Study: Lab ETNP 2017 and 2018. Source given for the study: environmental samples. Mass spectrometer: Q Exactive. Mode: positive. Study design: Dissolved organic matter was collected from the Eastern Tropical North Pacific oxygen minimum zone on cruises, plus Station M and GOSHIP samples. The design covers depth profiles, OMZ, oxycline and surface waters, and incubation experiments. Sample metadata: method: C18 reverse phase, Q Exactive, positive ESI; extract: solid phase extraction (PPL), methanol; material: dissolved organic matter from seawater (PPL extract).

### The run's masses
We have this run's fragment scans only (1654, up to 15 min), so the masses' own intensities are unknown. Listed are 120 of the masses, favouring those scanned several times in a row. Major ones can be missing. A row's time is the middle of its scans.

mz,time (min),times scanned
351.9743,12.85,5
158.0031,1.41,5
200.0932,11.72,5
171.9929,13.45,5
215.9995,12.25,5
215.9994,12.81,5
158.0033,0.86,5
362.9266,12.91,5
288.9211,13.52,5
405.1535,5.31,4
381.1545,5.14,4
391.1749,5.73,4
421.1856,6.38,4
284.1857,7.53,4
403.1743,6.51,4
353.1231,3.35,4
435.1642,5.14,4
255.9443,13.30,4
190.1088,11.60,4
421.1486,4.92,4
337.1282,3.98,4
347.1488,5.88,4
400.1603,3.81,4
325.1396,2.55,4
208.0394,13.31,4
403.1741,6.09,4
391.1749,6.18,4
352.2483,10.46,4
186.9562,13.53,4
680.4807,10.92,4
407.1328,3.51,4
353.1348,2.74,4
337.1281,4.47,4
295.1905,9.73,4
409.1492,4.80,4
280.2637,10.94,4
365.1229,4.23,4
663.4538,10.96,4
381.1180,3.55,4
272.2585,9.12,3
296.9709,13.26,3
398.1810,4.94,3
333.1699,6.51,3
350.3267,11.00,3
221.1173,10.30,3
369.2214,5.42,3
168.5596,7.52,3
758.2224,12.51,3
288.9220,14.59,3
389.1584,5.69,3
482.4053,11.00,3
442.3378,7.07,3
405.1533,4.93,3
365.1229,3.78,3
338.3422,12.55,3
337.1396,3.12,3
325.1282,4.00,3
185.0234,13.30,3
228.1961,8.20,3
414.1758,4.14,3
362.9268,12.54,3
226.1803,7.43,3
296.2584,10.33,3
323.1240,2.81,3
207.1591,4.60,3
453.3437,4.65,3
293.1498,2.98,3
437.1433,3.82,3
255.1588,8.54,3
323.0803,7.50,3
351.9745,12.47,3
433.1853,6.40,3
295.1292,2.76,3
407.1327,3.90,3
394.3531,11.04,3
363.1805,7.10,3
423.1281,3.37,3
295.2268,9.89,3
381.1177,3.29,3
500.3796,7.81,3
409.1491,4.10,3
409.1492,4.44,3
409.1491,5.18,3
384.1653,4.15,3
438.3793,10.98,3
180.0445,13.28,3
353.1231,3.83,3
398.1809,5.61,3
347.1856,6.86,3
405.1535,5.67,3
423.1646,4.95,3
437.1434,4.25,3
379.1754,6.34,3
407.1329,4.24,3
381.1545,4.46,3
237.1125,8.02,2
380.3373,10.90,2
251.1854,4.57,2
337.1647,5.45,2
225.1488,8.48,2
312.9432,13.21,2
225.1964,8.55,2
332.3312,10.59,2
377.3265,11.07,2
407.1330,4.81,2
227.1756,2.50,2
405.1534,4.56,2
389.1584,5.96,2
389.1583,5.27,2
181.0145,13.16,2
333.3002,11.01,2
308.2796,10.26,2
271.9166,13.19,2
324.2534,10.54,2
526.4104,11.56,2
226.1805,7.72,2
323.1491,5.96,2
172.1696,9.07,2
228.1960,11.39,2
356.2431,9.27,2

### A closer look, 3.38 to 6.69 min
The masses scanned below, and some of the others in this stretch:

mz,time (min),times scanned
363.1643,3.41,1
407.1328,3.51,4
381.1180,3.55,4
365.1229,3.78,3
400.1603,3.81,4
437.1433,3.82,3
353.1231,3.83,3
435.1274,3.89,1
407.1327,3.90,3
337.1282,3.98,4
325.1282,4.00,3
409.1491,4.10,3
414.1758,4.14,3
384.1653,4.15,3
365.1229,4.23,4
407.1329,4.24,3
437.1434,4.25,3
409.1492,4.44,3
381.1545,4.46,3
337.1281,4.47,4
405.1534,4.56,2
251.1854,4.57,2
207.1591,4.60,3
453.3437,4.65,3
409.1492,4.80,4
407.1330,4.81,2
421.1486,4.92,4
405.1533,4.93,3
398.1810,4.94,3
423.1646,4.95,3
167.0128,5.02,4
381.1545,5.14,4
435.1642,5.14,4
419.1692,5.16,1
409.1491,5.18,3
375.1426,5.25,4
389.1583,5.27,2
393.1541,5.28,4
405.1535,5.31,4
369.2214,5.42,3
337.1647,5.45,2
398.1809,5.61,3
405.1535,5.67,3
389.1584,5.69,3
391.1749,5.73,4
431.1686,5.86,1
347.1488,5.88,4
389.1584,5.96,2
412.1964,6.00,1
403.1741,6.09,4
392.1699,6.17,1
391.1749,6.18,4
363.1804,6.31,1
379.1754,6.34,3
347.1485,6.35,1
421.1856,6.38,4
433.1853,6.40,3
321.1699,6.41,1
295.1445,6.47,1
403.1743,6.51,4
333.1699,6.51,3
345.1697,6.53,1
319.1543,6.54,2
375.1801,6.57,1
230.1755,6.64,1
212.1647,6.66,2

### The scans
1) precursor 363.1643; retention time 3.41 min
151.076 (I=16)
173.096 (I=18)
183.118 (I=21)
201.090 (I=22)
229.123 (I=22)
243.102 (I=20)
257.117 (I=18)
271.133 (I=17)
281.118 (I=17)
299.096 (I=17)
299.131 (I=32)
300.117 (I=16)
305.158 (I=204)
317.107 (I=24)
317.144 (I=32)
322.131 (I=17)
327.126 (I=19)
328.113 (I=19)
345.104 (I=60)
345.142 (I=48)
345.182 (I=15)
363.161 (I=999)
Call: No confident formula. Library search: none.

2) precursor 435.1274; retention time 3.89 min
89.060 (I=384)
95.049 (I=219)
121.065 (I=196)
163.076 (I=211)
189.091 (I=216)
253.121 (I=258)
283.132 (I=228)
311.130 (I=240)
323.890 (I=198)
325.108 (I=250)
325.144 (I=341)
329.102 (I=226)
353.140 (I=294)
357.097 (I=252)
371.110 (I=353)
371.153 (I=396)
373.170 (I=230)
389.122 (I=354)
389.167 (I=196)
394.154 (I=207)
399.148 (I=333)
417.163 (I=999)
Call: Mass differences fit CH2O2 to 389.122. Low-mass fragments fit 121.065 C8H9O+, 95.049 C6H7O+, 89.060 C4H9O2+. Possible markers: 89.060 (polyethylene glycol unit). No confident formula. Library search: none.

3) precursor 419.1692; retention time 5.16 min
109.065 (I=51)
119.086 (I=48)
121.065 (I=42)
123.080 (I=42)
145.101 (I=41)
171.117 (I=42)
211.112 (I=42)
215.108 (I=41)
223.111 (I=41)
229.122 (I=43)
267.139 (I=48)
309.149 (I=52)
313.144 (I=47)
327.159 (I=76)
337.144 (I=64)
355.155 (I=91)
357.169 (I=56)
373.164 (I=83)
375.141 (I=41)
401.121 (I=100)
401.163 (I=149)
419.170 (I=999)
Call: Composition C22H27O8+; not identified further. A better scan would help confirm this.
Assigned peaks: m/z 419.170 C22H27O8+ precursor; m/z 373.164 C21H25O6+; m/z 357.169 C21H25O5+; m/z 355.155 C21H23O5+; m/z 337.144 C21H21O4+; m/z 327.159 C20H23O4+; m/z 313.144 C19H21O4+; m/z 309.149 C20H21O3+; m/z 267.139 C18H19O2+; m/z 229.122 C15H17O2+; m/z 223.111 C16H15O+; m/z 215.108 C14H15O2+; m/z 211.112 C15H15O+; m/z 171.117 C13H15+; m/z 145.101 C11H13+; m/z 123.080 C8H11O+; m/z 121.065 C8H9O+; m/z 119.086 C9H11+; m/z 109.065 C7H9O+

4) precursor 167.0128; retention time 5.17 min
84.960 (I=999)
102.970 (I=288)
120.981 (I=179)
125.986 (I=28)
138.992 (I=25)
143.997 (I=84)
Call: Reads as inorganic or metal-containing ion.

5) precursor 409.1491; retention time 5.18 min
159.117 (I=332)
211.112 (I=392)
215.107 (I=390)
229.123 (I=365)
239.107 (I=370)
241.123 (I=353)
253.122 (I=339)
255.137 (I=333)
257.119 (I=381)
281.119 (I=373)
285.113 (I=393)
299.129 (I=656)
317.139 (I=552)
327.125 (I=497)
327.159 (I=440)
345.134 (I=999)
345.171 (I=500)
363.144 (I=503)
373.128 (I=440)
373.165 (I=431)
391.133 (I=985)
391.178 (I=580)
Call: Mass differences fit 2 H2O to 373.128, CH2O2 to 363.144, CH2O2 + H2O to 345.134. Low-mass fragments fit 159.117 C12H15+. No confident formula. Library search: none.

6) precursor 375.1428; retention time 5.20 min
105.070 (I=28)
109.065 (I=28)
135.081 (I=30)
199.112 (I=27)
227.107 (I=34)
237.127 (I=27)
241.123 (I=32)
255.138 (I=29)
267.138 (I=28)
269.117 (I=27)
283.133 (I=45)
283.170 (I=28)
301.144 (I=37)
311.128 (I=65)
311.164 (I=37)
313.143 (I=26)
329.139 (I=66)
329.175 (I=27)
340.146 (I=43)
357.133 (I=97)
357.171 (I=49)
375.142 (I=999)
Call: Best ion formula, uncertain: C20H23O7+. A better scan would help confirm this.
Assigned peaks: m/z 375.142 C20H23O7+ precursor; m/z 357.133 C20H21O6+; m/z 329.139 C19H21O5+; m/z 313.143 C19H21O4+; m/z 311.128 C19H19O4+; m/z 301.144 C18H21O4+; m/z 283.133 C18H19O3+; m/z 269.117 C17H17O3+; m/z 267.138 C18H19O2+; m/z 255.138 C17H19O2+; m/z 241.123 C16H17O2+; m/z 237.127 C17H17O+; m/z 227.107 C15H15O2+; m/z 199.112 C14H15O+; m/z 135.081 C9H11O+; m/z 109.065 C7H9O+; m/z 105.070 C8H9+

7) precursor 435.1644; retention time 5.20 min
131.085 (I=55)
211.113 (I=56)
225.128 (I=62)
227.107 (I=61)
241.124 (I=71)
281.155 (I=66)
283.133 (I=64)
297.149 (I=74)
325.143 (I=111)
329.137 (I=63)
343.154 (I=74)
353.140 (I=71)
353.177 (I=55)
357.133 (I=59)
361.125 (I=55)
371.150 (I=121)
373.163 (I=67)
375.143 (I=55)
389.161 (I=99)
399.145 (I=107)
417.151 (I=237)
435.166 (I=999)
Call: Best ion formula, uncertain: C22H27O9+.
Assigned peaks: m/z 435.166 C22H27O9+ precursor; m/z 399.145 C22H23O7+; m/z 389.161 C21H25O7+; m/z 371.150 C21H23O6+; m/z 357.133 C20H21O6+; m/z 353.140 C21H21O5+; m/z 343.154 C20H23O5+; m/z 325.143 C20H21O4+; m/z 297.149 C19H21O3+; m/z 283.133 C18H19O3+; m/z 227.107 C15H15O2+; m/z 225.128 C16H17O+; m/z 211.113 C15H15O+; m/z 131.085 C10H11+

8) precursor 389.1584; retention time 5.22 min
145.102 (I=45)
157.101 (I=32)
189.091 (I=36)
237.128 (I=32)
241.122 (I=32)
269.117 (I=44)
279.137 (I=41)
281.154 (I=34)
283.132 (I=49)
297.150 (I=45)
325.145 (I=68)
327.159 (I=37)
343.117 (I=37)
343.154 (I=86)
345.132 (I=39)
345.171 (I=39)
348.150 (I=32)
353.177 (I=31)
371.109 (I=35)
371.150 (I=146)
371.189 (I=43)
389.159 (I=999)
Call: Best ion formula, uncertain: C19H26NaO7+. This ion alone may not settle the call.

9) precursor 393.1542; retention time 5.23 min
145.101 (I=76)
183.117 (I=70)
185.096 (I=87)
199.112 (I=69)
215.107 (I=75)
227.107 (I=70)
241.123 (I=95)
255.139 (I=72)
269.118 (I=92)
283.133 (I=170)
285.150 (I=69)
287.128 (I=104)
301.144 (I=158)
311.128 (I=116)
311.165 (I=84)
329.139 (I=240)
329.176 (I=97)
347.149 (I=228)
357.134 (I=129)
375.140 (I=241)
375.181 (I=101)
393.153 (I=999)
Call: Composition C20H25O8+; not identified further.
Assigned peaks: m/z 393.153 C20H25O8+ precursor; m/z 357.134 C20H21O6+; m/z 347.149 C19H23O6+; m/z 329.139 C19H21O5+; m/z 311.128 C19H19O4+; m/z 301.144 C18H21O4+; m/z 287.128 C17H19O4+; m/z 285.150 C18H21O3+; m/z 283.133 C18H19O3+; m/z 269.118 C17H17O3+; m/z 255.139 C17H19O2+; m/z 241.123 C16H17O2+; m/z 227.107 C15H15O2+; m/z 215.107 C14H15O2+; m/z 199.112 C14H15O+; m/z 185.096 C13H13O+; m/z 183.117 C14H15+; m/z 145.101 C11H13+

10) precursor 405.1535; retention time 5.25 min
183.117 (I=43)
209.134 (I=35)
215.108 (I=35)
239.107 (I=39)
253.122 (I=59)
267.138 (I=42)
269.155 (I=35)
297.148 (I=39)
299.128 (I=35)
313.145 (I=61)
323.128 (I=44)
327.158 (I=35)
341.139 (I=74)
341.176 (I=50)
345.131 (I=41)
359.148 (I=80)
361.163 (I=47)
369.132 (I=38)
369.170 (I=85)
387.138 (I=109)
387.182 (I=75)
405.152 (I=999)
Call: Likely calcium adduct ion: CaC15H29N2O8+.

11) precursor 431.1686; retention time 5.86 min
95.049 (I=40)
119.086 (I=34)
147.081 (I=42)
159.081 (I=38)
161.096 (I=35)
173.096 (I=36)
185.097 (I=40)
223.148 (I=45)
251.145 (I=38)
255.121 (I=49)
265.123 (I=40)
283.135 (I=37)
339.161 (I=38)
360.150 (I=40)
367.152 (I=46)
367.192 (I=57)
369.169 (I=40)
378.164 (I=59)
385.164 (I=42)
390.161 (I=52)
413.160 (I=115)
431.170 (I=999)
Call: Best ion formula, uncertain: C21H28NaO8+. This ion alone may not settle the call.
Assigned peaks: m/z 431.170 C21H28NaO8+ precursor; m/z 378.164 C18H27NaO7+•; m/z 367.152 C20H24NaO5+; m/z 265.123 C18H17O2+; m/z 255.121 C11H20NaO5+; m/z 223.148 C17H19+; m/z 185.097 C13H13O+; m/z 173.096 C12H13O+; m/z 161.096 C11H13O+; m/z 159.081 C11H11O+; m/z 147.081 C10H11O+; m/z 119.086 C9H11+; m/z 95.049 C6H7O+

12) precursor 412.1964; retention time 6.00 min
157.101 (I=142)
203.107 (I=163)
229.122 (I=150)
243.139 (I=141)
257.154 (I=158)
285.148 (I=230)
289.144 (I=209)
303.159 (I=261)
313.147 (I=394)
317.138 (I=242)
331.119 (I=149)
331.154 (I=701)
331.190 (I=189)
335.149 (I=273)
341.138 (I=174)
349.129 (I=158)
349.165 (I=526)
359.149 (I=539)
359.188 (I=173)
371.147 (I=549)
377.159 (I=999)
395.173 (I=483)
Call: Likely formula C20H26O8 ([M+NH4]+, ion C20H30NO8+).
Assigned peaks: m/z 377.159 C20H25O7+; m/z 359.149 C20H23O6+; m/z 349.165 C19H25O6+; m/z 349.129 C18H21O7+; m/z 341.138 C20H21O5+; m/z 335.149 C18H23O6+; m/z 331.154 C19H23O5+; m/z 317.138 C18H21O5+; m/z 303.159 C18H23O4+; m/z 289.144 C17H21O4+; m/z 285.148 C18H21O3+; m/z 257.154 C17H21O2+; m/z 243.139 C16H19O2+; m/z 229.122 C15H17O2+; m/z 203.107 C13H15O2+; m/z 157.101 C12H13+

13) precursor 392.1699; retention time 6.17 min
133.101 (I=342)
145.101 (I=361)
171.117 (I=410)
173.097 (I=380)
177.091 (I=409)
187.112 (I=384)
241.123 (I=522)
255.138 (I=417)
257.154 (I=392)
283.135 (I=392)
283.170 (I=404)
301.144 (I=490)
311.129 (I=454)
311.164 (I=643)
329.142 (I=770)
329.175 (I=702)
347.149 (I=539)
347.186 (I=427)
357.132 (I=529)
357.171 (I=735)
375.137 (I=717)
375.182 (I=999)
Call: Mass differences fit H2O + NH3 to 357.132, CH3NO to 347.149. Low-mass fragments fit 171.117 C13H15+, 145.101 C11H13+, 133.101 C10H13+. No confident formula. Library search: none.

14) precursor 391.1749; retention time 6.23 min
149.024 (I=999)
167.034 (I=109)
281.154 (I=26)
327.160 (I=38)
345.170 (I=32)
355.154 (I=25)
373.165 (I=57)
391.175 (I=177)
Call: Likely formula C21H26O7 ([M+H]+, ion C21H27O7+).
Chance of each structure for C21H26O7 [M+H]+: Salvinorin B, COC(=O)C1CC(O)C(=O)C2C1(C)CCC1C(=O)OC(c3ccoc3)CC12C 0.24; C=C1CC23CC1(O)CCC2C12C=COC(O1)C(C)(C(=O)OC)C2C3C(=O)OC 0.10; CCOC(=O)C1CC(O)CC2C1C1CC3(OC(c4ccoc4)CC23C)C(=O)O1 0.06; something else 0.60
Assigned peaks: m/z 391.175 C21H27O7+ precursor; m/z 373.165 C21H25O6+; m/z 167.034 C8H7O4+; m/z 149.024 C8H5O3+

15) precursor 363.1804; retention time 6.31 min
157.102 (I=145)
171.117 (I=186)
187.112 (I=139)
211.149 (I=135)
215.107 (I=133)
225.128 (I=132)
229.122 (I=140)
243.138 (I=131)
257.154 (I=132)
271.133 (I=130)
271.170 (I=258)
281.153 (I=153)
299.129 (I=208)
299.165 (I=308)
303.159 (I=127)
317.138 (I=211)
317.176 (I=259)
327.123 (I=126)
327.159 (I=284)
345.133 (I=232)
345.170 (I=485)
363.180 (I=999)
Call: Likely formula C20H26O6 ([M+H]+, ion C20H27O6+).
Assigned peaks: m/z 363.180 C20H27O6+ precursor; m/z 345.170 C20H25O5+; m/z 327.159 C20H23O4+; m/z 317.176 C19H25O4+; m/z 317.138 C18H21O5+; m/z 303.159 C18H23O4+; m/z 299.165 C19H23O3+; m/z 299.129 C18H19O4+; m/z 281.153 C19H21O2+; m/z 271.170 C18H23O2+; m/z 271.133 C17H19O3+; m/z 257.154 C17H21O2+; m/z 243.138 C16H19O2+; m/z 229.122 C15H17O2+; m/z 225.128 C16H17O+; m/z 215.107 C14H15O2+; m/z 211.149 C16H19+; m/z 187.112 C13H15O+; m/z 171.117 C13H15+; m/z 157.102 C12H13+

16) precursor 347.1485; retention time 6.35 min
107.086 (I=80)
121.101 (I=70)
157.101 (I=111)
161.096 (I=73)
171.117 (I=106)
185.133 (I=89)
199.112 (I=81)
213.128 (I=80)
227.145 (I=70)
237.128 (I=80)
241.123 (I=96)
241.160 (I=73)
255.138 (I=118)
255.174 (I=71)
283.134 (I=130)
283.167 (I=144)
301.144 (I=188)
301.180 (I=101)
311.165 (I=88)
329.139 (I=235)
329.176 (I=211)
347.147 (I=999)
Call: Likely formula C19H22O6 ([M+H]+, ion C19H23O6+).
Assigned peaks: m/z 347.147 C19H23O6+ precursor; m/z 329.139 C19H21O5+; m/z 301.144 C18H21O4+; m/z 283.134 C18H19O3+; m/z 255.138 C17H19O2+; m/z 241.123 C16H17O2+; m/z 237.128 C17H17O+; m/z 213.128 C15H17O+; m/z 199.112 C14H15O+; m/z 185.133 C14H17+; m/z 171.117 C13H15+; m/z 161.096 C11H13O+; m/z 157.101 C12H13+; m/z 121.101 C9H13+; m/z 107.086 C8H11+

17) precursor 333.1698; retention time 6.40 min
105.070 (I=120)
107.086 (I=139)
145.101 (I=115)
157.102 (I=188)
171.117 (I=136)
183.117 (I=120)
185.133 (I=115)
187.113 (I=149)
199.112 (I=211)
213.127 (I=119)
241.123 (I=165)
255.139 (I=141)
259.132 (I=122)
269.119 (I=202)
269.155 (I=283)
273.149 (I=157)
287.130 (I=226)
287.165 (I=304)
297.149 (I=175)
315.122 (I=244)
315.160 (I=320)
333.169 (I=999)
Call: Composition C19H25O5+; not identified further.
Assigned peaks: m/z 333.169 C19H25O5+ precursor; m/z 315.160 C19H23O4+; m/z 297.149 C19H21O3+; m/z 287.165 C18H23O3+; m/z 273.149 C17H21O3+; m/z 269.155 C18H21O2+; m/z 259.132 C16H19O3+; m/z 255.139 C17H19O2+; m/z 241.123 C16H17O2+; m/z 213.127 C15H17O+; m/z 199.112 C14H15O+; m/z 187.113 C13H15O+; m/z 185.133 C14H17+; m/z 183.117 C14H15+; m/z 171.117 C13H15+; m/z 157.102 C12H13+; m/z 145.101 C11H13+; m/z 107.086 C8H11+; m/z 105.070 C8H9+

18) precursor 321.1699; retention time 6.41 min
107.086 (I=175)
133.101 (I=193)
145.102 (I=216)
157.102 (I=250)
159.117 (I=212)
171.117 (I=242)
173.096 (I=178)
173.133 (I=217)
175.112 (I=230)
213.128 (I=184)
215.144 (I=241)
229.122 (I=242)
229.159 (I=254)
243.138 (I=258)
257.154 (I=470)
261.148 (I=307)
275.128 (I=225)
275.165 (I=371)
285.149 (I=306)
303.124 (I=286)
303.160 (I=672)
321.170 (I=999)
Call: Composition C18H25O5+; not identified further.
Assigned peaks: m/z 321.170 C18H25O5+ precursor; m/z 303.160 C18H23O4+; m/z 285.149 C18H21O3+; m/z 275.165 C17H23O3+; m/z 275.128 C16H19O4+; m/z 261.148 C16H21O3+; m/z 257.154 C17H21O2+; m/z 243.138 C16H19O2+; m/z 229.159 C16H21O+; m/z 229.122 C15H17O2+; m/z 215.144 C15H19O+; m/z 213.128 C15H17O+; m/z 175.112 C12H15O+; m/z 173.133 C13H17+; m/z 173.096 C12H13O+; m/z 171.117 C13H15+; m/z 159.117 C12H15+; m/z 157.102 C12H13+; m/z 145.102 C11H13+; m/z 133.101 C10H13+; m/z 107.086 C8H11+

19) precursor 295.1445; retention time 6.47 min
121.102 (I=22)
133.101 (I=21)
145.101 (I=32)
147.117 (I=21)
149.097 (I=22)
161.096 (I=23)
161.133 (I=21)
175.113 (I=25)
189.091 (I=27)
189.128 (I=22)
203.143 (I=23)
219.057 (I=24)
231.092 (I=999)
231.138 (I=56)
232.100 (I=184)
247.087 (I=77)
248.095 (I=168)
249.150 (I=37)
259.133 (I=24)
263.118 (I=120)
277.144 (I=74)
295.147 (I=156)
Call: Likely formula C18H18N2O2 ([M+H]+, ion C18H19N2O2+).
Assigned peaks: m/z 295.147 C18H19N2O2+ precursor; m/z 263.118 C17H15N2O+; m/z 248.095 C16H12N2O+•; m/z 247.087 C16H11N2O+; m/z 232.100 C16H12N2+•; m/z 231.092 C16H11N2+

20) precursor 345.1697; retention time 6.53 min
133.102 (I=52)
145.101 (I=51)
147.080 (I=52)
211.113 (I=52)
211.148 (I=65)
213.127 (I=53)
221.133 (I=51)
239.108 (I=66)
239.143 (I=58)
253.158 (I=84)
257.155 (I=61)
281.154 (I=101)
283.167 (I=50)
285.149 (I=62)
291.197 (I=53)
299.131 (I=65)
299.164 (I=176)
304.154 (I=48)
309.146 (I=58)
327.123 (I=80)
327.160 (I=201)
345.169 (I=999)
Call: Composition C20H25O5+; not identified further.
Assigned peaks: m/z 345.169 C20H25O5+ precursor; m/z 327.160 C20H23O4+; m/z 299.164 C19H23O3+; m/z 285.149 C18H21O3+; m/z 281.154 C19H21O2+; m/z 253.158 C18H21O+; m/z 239.143 C17H19O+; m/z 239.108 C16H15O2+; m/z 221.133 C17H17+; m/z 213.127 C15H17O+; m/z 211.148 C16H19+; m/z 211.113 C15H15O+; m/z 147.080 C10H11O+; m/z 145.101 C11H13+; m/z 133.102 C10H13+

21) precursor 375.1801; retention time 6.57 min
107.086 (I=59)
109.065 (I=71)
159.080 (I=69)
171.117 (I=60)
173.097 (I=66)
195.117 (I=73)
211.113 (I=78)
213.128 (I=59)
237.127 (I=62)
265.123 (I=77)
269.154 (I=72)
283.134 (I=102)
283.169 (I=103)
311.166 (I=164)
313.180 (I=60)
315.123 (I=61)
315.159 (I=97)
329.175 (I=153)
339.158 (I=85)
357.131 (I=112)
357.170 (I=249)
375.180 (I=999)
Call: Composition C21H27O6+; not identified further.
Assigned peaks: m/z 375.180 C21H27O6+ precursor; m/z 357.170 C21H25O5+; m/z 329.175 C20H25O4+; m/z 315.159 C19H23O4+; m/z 315.123 C18H19O5+; m/z 313.180 C20H25O3+; m/z 283.169 C19H23O2+; m/z 269.154 C18H21O2+; m/z 265.123 C18H17O2+; m/z 237.127 C17H17O+; m/z 213.128 C15H17O+; m/z 211.113 C15H15O+; m/z 195.117 C15H15+; m/z 173.097 C12H13O+; m/z 171.117 C13H15+; m/z 159.080 C11H11O+; m/z 109.065 C7H9O+; m/z 107.086 C8H11+

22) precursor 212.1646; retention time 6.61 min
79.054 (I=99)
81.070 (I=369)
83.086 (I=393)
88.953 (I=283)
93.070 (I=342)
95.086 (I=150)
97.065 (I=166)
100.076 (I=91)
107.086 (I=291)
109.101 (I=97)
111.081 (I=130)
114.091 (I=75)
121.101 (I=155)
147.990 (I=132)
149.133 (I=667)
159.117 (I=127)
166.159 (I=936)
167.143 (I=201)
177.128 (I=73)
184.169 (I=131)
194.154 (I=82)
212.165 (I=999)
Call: Composition C12H22NO2+; not identified further.
Assigned peaks: m/z 212.165 C12H22NO2+ precursor; m/z 194.154 C12H20NO+; m/z 184.169 C11H22NO+; m/z 177.128 C12H17O+; m/z 167.143 C11H19O+; m/z 166.159 C11H20N+; m/z 159.117 C12H15+; m/z 149.133 C11H17+; m/z 121.101 C9H13+; m/z 114.091 C6H12NO+; m/z 111.081 C7H11O+; m/z 109.101 C8H13+; m/z 107.086 C8H11+; m/z 100.076 C5H10NO+; m/z 97.065 C6H9O+; m/z 95.086 C7H11+; m/z 93.070 C7H9+; m/z 83.086 C6H11+; m/z 81.070 C6H9+; m/z 79.054 C6H7+

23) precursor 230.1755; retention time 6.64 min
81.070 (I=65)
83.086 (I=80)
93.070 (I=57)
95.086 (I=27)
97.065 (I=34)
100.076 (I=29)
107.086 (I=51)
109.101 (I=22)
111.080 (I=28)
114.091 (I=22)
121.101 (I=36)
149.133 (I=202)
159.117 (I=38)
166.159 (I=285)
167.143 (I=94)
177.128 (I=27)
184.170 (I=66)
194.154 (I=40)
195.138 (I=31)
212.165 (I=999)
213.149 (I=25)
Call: Likely formula C12H23NO3 ([M+H]+, ion C12H24NO3+).
Chance of each structure for C12H23NO3 [M+H]+: 12-amino-12-oxododecanoic acid, NC(=O)CCCCCCCCCCC(=O)O (in silico) 0.21; something else 0.79
Assigned peaks: m/z 212.165 C12H22NO2+; m/z 194.154 C12H20NO+; m/z 184.170 C11H22NO+; m/z 167.143 C11H19O+; m/z 166.159 C11H20N+; m/z 149.133 C11H17+; m/z 107.086 C8H11+; m/z 93.070 C7H9+; m/z 83.086 C6H11+; m/z 81.070 C6H9+

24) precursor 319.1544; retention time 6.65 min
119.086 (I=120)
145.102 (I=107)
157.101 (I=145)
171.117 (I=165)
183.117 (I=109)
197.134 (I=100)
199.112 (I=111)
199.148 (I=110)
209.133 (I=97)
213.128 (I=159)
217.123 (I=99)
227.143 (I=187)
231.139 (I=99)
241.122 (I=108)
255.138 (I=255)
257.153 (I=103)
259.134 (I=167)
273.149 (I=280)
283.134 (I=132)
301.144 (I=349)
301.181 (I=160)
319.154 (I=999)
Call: Composition C18H23O5+; not identified further.
Assigned peaks: m/z 319.154 C18H23O5+ precursor; m/z 301.144 C18H21O4+; m/z 283.134 C18H19O3+; m/z 273.149 C17H21O3+; m/z 259.134 C16H19O3+; m/z 257.153 C17H21O2+; m/z 255.138 C17H19O2+; m/z 241.122 C16H17O2+; m/z 231.139 C15H19O2+; m/z 227.143 C16H19O+; m/z 217.123 C14H17O2+; m/z 213.128 C15H17O+; m/z 209.133 C16H17+; m/z 199.148 C15H19+; m/z 199.112 C14H15O+; m/z 197.134 C15H17+; m/z 183.117 C14H15+; m/z 171.117 C13H15+; m/z 157.101 C12H13+; m/z 145.102 C11H13+; m/z 119.086 C9H11+

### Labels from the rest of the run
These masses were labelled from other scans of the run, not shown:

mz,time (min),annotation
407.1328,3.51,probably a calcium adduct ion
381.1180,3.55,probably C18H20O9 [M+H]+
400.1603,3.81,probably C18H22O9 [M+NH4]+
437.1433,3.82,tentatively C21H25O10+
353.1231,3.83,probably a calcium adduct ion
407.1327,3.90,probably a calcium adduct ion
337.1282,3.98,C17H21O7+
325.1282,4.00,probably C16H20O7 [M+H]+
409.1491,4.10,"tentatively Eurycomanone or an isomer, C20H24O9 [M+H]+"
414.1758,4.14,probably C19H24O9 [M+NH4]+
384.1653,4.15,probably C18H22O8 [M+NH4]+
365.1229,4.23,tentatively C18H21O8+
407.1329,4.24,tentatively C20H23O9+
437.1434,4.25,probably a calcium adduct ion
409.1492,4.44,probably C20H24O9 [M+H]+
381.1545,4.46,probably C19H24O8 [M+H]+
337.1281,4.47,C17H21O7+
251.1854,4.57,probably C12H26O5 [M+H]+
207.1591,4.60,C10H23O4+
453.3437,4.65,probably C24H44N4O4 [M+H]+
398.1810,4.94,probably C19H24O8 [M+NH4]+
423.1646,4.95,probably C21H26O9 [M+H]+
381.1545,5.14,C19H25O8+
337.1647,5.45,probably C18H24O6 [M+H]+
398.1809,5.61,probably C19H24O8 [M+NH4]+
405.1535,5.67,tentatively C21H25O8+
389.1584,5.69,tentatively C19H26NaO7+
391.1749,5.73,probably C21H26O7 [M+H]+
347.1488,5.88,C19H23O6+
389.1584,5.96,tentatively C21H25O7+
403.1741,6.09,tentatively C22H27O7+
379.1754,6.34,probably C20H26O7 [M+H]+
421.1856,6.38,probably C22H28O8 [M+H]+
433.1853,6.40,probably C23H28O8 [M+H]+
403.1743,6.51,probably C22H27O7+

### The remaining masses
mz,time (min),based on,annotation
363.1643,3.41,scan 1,not assigned
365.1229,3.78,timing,probably [M+H-H2O]+ of the molecule that gives 400.1603 (C18H22O9)
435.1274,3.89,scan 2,not assigned
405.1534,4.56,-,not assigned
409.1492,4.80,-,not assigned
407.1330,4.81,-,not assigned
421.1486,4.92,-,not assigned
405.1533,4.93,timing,probably [M+H-H2O]+ of the molecule that gives 423.1646 (C21H26O9)
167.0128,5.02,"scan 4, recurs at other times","probably an inorganic or metal-containing ion (perhaps background, or a peak's tail)"
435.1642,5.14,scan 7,tentatively C22H27O9+
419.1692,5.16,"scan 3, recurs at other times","probably C22H27O8+ (perhaps background, or a peak's tail)"
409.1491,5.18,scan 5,not assigned
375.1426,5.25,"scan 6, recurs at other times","tentatively C20H23O7+ (perhaps background, or a peak's tail)"
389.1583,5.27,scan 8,tentatively C19H26NaO7+
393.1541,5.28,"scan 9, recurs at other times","C20H25O8+ (perhaps background, or a peak's tail)"
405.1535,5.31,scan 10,probably a calcium adduct ion
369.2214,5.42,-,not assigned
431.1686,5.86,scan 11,tentatively C21H28NaO8+
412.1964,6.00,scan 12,probably C20H26O8 [M+NH4]+
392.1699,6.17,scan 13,not assigned
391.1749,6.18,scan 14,probably C21H26O7 [M+H]+
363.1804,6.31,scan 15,probably C20H26O6 [M+H]+
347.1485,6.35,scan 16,probably C19H22O6 [M+H]+
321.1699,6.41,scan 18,C18H25O5+
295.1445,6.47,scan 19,probably C18H18N2O2 [M+H]+
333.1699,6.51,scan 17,C19H25O5+
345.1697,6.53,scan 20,C20H25O5+
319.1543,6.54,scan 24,C18H23O5+
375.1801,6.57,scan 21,C21H27O6+
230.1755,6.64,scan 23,probably C12H23NO3 [M+H]+
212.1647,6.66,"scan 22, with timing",probably [M+H-H2O]+ of the molecule that gives 230.1755 (C12H23NO3)

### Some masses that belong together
- At 3.81 min, 2 masses probably come from one molecule, C18H22O9: 400.1603 [M+NH4]+ and 365.1229 [M+H-H2O]+.
- At 4.95 min, 2 masses probably come from one molecule, C21H26O9: 423.1646 [M+H]+ and 405.1533 [M+H-H2O]+.
- At 6.64 min, 2 masses probably come from one molecule, C12H23NO3: 230.1755 [M+H]+ and 212.1647 [M+H-H2O]+.